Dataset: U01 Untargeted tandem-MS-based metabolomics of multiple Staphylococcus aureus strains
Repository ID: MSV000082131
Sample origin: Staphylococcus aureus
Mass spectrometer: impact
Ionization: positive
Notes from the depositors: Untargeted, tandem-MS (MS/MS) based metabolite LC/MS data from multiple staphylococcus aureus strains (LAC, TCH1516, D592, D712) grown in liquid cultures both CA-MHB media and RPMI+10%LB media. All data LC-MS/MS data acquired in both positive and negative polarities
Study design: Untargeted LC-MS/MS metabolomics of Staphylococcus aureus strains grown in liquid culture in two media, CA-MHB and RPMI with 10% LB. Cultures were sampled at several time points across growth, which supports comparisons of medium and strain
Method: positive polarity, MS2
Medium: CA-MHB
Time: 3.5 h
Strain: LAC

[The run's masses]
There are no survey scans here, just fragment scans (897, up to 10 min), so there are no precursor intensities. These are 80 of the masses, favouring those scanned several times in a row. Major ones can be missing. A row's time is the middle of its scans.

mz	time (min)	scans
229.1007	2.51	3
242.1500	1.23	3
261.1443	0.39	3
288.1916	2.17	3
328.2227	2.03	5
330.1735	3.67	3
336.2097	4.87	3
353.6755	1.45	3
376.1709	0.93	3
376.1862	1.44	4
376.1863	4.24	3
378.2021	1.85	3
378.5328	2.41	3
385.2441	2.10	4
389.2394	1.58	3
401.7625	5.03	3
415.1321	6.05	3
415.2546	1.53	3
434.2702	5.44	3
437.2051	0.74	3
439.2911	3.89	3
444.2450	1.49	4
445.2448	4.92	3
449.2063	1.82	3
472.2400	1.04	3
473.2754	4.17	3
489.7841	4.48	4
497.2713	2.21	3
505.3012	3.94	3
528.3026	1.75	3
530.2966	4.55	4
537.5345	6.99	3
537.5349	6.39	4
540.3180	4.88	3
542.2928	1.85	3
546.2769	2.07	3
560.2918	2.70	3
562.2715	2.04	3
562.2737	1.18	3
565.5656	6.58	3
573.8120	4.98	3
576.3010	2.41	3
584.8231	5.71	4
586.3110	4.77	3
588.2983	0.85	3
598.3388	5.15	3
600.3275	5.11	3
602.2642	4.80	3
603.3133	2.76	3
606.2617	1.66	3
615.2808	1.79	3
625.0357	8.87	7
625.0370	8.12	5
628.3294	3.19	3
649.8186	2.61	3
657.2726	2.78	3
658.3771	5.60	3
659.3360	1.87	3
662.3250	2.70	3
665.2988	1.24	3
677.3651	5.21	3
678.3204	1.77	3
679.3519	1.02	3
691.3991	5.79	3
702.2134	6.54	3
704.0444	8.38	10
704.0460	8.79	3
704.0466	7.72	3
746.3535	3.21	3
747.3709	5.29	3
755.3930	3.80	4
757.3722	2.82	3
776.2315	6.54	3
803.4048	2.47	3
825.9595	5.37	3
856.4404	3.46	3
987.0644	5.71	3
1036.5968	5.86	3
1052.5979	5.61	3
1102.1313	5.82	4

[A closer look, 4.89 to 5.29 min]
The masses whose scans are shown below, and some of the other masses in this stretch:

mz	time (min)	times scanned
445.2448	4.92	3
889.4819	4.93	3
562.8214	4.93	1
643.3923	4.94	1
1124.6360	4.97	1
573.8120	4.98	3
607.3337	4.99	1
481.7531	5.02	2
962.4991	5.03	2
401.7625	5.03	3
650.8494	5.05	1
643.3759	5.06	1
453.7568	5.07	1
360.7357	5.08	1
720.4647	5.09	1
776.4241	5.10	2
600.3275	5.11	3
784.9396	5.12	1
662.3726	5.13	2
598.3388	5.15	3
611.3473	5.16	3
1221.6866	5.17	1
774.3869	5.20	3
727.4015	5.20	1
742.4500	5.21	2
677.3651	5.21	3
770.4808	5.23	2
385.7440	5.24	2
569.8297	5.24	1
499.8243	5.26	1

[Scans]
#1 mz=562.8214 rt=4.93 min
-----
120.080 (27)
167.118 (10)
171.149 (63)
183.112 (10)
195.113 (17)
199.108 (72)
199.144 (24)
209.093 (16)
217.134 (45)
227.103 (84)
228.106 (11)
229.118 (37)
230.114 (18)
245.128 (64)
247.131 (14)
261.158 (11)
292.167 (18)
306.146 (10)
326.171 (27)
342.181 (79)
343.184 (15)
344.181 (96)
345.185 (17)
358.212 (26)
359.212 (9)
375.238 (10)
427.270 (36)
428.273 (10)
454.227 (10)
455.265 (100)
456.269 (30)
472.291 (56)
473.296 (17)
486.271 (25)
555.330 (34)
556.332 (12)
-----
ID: Fragments with one fitting formula: 171.149 C9H19N2O+, 167.118 C9H15N2O+, 120.080 C8H10N+. Possible markers: 120.080 (phenylalanine immonium). No formula scored well. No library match.

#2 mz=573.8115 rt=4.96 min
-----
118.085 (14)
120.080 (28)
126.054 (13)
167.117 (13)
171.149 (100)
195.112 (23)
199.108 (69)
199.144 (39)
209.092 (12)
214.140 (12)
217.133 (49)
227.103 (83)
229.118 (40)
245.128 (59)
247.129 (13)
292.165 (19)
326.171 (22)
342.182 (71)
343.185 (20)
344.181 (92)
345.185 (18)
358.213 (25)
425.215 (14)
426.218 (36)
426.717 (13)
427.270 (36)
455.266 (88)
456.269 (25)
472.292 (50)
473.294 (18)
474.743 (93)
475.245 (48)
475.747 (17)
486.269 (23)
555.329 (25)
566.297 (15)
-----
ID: Fragments with one fitting formula: 120.080 C8H10N+, 118.085 C5H12NO2+. Possible markers: 120.080 (phenylalanine immonium). No formula scored well. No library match.

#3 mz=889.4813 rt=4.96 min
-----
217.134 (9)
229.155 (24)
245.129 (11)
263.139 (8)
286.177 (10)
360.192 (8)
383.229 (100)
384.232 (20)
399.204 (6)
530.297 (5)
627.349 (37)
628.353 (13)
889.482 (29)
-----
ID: Tentatively CCC(C)C(NC(=O)C1CCCN1C(=O)CNC(=O)C1CCCN1C(=O)C(Cc1ccccc1)NC(=O)C1CCCN1C(=O)C(Cc1ccc(O)cc1)NC(=O)C(N)C(C)C)C(=O)O or a related isomer (C46H64N8O10, [M+H]+). Estimated probability 0.51. Likely class: Carboxylic acids and derivatives.
Ranked candidates for C46H64N8O10 [M+H]+:
CCC(C)C(NC(=O)C1CCCN1C(=O)CNC(=O)C1CCCN1C(=O)C(Cc1ccccc1)NC(=O)C1CCCN1C(=O)C(Cc1ccc(O)cc1)NC(=O)C(N)C(C)C)C(=O)O, p=0.38
other, p=0.62
Peaks:
217.134 C13H17N2O+
889.482 C46H65N8O10+ precursor

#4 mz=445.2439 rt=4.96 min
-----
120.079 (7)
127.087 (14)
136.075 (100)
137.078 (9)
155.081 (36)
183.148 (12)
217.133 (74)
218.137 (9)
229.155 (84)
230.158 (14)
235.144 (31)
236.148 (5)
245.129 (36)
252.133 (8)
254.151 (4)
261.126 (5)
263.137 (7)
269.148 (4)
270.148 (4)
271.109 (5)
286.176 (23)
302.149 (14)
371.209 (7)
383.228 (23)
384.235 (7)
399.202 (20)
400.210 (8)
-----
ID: Losses from the precursor: C2H6O to 399.202. Ranked ion formulas (unconfirmed): C23H33N4O5+, score 0.11. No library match.

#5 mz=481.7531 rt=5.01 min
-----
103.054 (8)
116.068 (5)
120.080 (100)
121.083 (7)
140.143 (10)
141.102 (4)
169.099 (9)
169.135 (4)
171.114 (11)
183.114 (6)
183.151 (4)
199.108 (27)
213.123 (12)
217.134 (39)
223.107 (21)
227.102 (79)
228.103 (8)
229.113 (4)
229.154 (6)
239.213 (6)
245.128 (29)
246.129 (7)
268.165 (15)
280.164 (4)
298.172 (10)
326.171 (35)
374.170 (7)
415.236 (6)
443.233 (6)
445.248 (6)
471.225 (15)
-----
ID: Fragments with one fitting formula: 140.143 C9H18N+, 120.080 C8H10N+, 103.054 C8H7+. Possible markers: 120.080 (phenylalanine immonium). No formula scored well. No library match.

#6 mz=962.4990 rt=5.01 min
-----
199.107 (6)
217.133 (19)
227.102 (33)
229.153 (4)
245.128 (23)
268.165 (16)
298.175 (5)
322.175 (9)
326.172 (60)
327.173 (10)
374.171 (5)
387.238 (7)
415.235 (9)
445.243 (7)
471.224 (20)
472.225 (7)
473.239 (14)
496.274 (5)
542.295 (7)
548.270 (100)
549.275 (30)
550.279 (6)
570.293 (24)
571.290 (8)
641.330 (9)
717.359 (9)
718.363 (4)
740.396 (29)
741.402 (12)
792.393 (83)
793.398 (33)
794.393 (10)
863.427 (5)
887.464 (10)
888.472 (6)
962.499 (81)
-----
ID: Likely formula C48H67N9O12 ([M+H]+, ion C48H68N9O12+). Estimated probability 0.85. Likely class: Carboxylic acids and derivatives.
Ranked candidates for C48H67N9O12 [M+H]+:
CC(NC(=O)C(N)C(C)C)C(=O)N1CCCC1C(=O)NC(Cc1ccccc1)C(=O)N1CCCC1C(=O)NC(CCC(=O)O)C(=O)NC(C(=O)NC(Cc1ccccc1)C(=O)NCC(=O)O)C(C)C (in silico), p=0.14
other, p=0.86
Peaks:
199.107 C9H15N2O3+
217.133 C13H17N2O+
229.153 C11H21N2O3+
245.128 C14H17N2O2+
863.427 C43H59N8O11+ loss of C5H9NO
887.464 C46H63N8O10+ loss of C2H5NO2
962.499 C48H68N9O12+ precursor

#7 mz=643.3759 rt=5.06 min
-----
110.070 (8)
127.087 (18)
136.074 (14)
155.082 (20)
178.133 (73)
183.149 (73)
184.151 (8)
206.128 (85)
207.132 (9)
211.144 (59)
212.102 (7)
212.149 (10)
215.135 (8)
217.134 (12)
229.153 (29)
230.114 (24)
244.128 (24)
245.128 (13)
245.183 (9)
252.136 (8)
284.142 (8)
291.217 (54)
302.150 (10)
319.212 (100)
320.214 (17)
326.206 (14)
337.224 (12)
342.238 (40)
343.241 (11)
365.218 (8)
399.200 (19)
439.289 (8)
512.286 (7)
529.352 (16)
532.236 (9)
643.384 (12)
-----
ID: Likely formula C33H50N6O7 ([M+H]+, ion C33H51N6O7+). A better scan would help confirm this. Estimated probability 0.80.
Ranked candidates for C33H50N6O7 [M+H]+:
CCC(C)C(NC(=O)C1CCCN1C(=O)C(Cc1ccccc1)NC(=O)C1CCCN1C(=O)CN)C(=O)NC(CC(C)C)C(=O)O, p=0.07
CCC(C)C(NC(=O)C(NC(=O)C1CCCN1C(=O)C(Cc1ccccc1)NC(=O)C1CCCN1C(=O)CN)C(C)CC)C(=O)O, p=0.06
other, p=0.87
Peaks:
110.070 C5H8N3+
127.087 C6H11N2O+
136.074 C8H10NO+
155.082 C7H11N2O2+
178.133 C10H16N3+
183.149 C10H19N2O+
206.128 C11H16N3O+
211.144 C11H19N2O2+
212.102 C9H14N3O3+
217.134 C13H17N2O+
229.153 C11H21N2O3+
244.128 C10H18N3O4+
245.128 C14H17N2O2+
252.136 C17H18NO+
326.206 C16H28N3O4+
337.224 C22H29N2O+
399.200 C21H27N4O4+
643.384 C33H51N6O7+ precursor

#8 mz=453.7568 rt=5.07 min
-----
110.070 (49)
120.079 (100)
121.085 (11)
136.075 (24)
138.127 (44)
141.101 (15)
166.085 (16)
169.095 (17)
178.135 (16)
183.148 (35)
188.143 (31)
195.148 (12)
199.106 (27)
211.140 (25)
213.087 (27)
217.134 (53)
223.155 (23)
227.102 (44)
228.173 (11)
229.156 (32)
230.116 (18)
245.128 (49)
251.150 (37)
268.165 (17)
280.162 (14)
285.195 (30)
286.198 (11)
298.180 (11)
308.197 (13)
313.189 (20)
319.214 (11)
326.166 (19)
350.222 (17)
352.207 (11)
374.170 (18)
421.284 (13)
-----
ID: Fragments with one fitting formula: 138.127 C9H16N+. No formula scored well. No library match.

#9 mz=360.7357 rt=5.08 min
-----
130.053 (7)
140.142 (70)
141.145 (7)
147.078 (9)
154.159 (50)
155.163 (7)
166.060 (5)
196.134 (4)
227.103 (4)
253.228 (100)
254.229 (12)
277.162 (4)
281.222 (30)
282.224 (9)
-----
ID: Fragments with one fitting formula: 154.159 C10H20N+, 140.142 C9H18N+. No formula scored well. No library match.

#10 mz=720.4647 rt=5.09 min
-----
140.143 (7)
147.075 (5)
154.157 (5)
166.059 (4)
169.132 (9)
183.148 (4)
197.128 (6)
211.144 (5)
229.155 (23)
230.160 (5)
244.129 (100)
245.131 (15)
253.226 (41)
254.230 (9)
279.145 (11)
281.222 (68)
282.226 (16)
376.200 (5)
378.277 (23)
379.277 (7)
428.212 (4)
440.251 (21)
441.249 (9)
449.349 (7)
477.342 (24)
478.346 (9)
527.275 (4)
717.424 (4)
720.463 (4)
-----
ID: Fragments with one fitting formula: 154.157 C10H20N+, 147.075 C5H11N2O3+, 140.143 C9H18N+. No formula scored well. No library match.

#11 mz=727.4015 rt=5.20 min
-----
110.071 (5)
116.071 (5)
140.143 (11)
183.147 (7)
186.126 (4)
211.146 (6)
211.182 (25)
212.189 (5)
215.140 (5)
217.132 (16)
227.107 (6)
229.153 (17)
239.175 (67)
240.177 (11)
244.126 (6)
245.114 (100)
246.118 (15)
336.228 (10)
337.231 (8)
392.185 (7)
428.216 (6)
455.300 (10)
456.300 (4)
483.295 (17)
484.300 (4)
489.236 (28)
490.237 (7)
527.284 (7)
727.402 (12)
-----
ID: Ion formula probably C37H55N6O9+. Estimated probability 0.64.
Peaks:
110.071 C5H8N3+
116.071 C5H10NO2+
140.143 C9H18N+
183.147 C10H19N2O+
186.126 C13H16N+
211.146 C16H19+
217.132 C13H17N2O+
229.153 C11H21N2O3+
239.175 C13H23N2O2+
527.284 C28H39N4O6+
727.402 C37H55N6O9+ precursor

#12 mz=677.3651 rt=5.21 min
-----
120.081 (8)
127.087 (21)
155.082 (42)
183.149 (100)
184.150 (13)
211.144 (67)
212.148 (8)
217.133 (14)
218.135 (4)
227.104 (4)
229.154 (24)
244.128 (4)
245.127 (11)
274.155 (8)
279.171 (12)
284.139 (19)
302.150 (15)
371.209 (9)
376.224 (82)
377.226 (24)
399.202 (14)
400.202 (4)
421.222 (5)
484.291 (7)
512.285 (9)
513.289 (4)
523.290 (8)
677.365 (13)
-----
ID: Likely formula C36H48N6O7 ([M+H]+, ion C36H49N6O7+). Estimated probability 0.97. Likely class: Polypeptides.
Peaks:
120.081 C8H10N+
127.087 C6H11N2O+
155.082 C7H11N2O2+
183.149 C10H19N2O+
211.144 C11H19N2O2+
217.133 C13H17N2O+
229.154 C11H21N2O3+
244.128 C10H18N3O4+
245.127 C14H17N2O2+
279.171 C20H23O+
284.139 C16H18N3O2+
371.209 C25H27N2O+
677.365 C36H49N6O7+ precursor

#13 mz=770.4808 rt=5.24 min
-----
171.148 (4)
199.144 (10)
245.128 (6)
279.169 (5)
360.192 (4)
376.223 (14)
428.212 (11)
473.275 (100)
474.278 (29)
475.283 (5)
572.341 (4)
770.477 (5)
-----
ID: Likely formula C40H63N7O8 ([M+H]+, ion C40H64N7O8+). Estimated probability 0.96. Likely class: Polypeptides.
Ranked candidates for C40H63N7O8 [M+H]+:
CC(C)CC(NC(=O)C(Cc1ccccc1)NC(=O)C1CCCN1C(=O)C1CCCN1C(=O)C(NC(=O)C(NC(=O)C(N)C(C)C)C(C)C)C(C)C)C(=O)O (in silico), p=0.15
other, p=0.85
Peaks:
171.148 C9H19N2O+
199.144 C10H19N2O2+
245.128 C14H17N2O2+
279.169 C15H23N2O3+
770.477 C40H64N7O8+ precursor

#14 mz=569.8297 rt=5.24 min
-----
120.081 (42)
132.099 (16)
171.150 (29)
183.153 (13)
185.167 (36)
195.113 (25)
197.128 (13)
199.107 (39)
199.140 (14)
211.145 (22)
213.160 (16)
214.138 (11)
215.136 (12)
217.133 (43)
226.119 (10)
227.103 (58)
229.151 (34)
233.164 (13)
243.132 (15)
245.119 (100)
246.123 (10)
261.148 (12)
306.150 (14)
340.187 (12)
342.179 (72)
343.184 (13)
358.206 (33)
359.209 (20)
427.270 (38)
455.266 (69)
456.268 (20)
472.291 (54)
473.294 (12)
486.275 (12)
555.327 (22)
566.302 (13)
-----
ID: Fragments with one fitting formula: 120.081 C8H10N+. Possible markers: 120.081 (phenylalanine immonium). No formula scored well. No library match.

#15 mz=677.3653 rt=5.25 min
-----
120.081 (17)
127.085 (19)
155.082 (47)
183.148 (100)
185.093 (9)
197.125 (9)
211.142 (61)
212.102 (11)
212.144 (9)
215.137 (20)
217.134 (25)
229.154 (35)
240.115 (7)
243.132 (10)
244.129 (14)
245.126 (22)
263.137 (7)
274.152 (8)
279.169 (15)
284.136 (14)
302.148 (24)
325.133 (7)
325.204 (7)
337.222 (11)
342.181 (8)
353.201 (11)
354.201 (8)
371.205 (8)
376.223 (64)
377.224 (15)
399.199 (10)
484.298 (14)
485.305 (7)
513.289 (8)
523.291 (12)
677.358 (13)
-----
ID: Likely formula C36H48N6O7 ([M+H]+, ion C36H49N6O7+). Estimated probability 0.91. Likely class: Polypeptides.
Ranked candidates for C36H48N6O7 [M+H]+:
CC(C)CC(NC(=O)C1CCCN1C(=O)C(Cc1ccccc1)NC(=O)C1CCCN1C(=O)CN)C(=O)NC(Cc1ccccc1)C(=O)O (in silico), p=0.07
CCC(C)C(NC(=O)C1CCCN1C(=O)C(Cc1ccccc1)NC(=O)C1CCCN1C(=O)CN)C(=O)NC(Cc1ccccc1)C(=O)O (in silico), p=0.04
other, p=0.89
Peaks:
120.081 C8H10N+
127.085 C6H11N2O+
183.148 C10H19N2O+
211.142 C11H19N2O2+
212.102 C9H14N3O3+
215.137 C10H19N2O3+
217.134 C13H17N2O+
229.154 C11H21N2O3+
245.126 C14H17N2O2+
263.137 C14H19N2O3+
274.152 C15H20N3O2+
279.169 C15H23N2O3+
284.136 C16H18N3O2+
302.148 C16H20N3O3+
325.133 C22H17N2O+
325.204 C12H29N4O6+
484.298 C24H42N3O7+
513.289 C29H41N2O6+
677.358 C36H49N6O7+ precursor

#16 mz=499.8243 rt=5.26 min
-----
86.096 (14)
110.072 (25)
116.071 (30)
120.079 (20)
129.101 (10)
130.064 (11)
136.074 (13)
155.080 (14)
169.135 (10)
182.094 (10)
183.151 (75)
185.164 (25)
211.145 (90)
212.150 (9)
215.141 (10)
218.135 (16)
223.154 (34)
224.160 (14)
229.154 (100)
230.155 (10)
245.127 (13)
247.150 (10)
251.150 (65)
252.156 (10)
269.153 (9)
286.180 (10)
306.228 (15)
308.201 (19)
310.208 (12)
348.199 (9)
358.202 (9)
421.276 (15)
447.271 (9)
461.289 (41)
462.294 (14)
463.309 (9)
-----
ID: Fragments with one fitting formula: 130.064 C9H8N+, 86.096 C5H12N+. No formula scored well. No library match.

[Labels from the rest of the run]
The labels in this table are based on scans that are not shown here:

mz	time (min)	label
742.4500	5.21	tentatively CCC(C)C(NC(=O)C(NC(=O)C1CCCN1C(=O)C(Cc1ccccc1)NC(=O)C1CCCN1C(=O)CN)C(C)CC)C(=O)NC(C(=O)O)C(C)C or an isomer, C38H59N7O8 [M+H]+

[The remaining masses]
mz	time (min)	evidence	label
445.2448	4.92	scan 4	not assigned
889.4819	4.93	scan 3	tentatively CCC(C)C(NC(=O)C1CCCN1C(=O)CNC(=O)C1CCCN1C(=O)C(Cc1ccccc1)NC(=O)C1CCCN1C(=O)C(Cc1ccc(O)cc1)NC(=O)C(N)C(C)C)C(=O)O or an isomer, C46H64N8O10 [M+H]+
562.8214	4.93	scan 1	not assigned
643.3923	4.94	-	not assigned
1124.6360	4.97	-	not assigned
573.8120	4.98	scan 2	not assigned
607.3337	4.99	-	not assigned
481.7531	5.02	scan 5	not assigned
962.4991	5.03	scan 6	probably C48H67N9O12 [M+H]+
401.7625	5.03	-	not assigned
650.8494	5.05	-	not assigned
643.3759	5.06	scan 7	probably C33H50N6O7 [M+H]+
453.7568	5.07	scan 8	not assigned
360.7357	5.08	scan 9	not assigned
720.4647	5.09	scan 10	not assigned
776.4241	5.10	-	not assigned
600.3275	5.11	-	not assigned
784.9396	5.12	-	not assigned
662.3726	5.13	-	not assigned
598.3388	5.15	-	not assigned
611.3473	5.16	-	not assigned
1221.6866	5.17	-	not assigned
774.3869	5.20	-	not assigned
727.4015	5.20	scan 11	tentatively C37H55N6O9+
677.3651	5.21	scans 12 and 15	probably C36H48N6O7 [M+H]+
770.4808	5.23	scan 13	probably C40H63N7O8 [M+H]+
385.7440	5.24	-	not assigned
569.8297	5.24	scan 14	not assigned
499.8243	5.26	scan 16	not assigned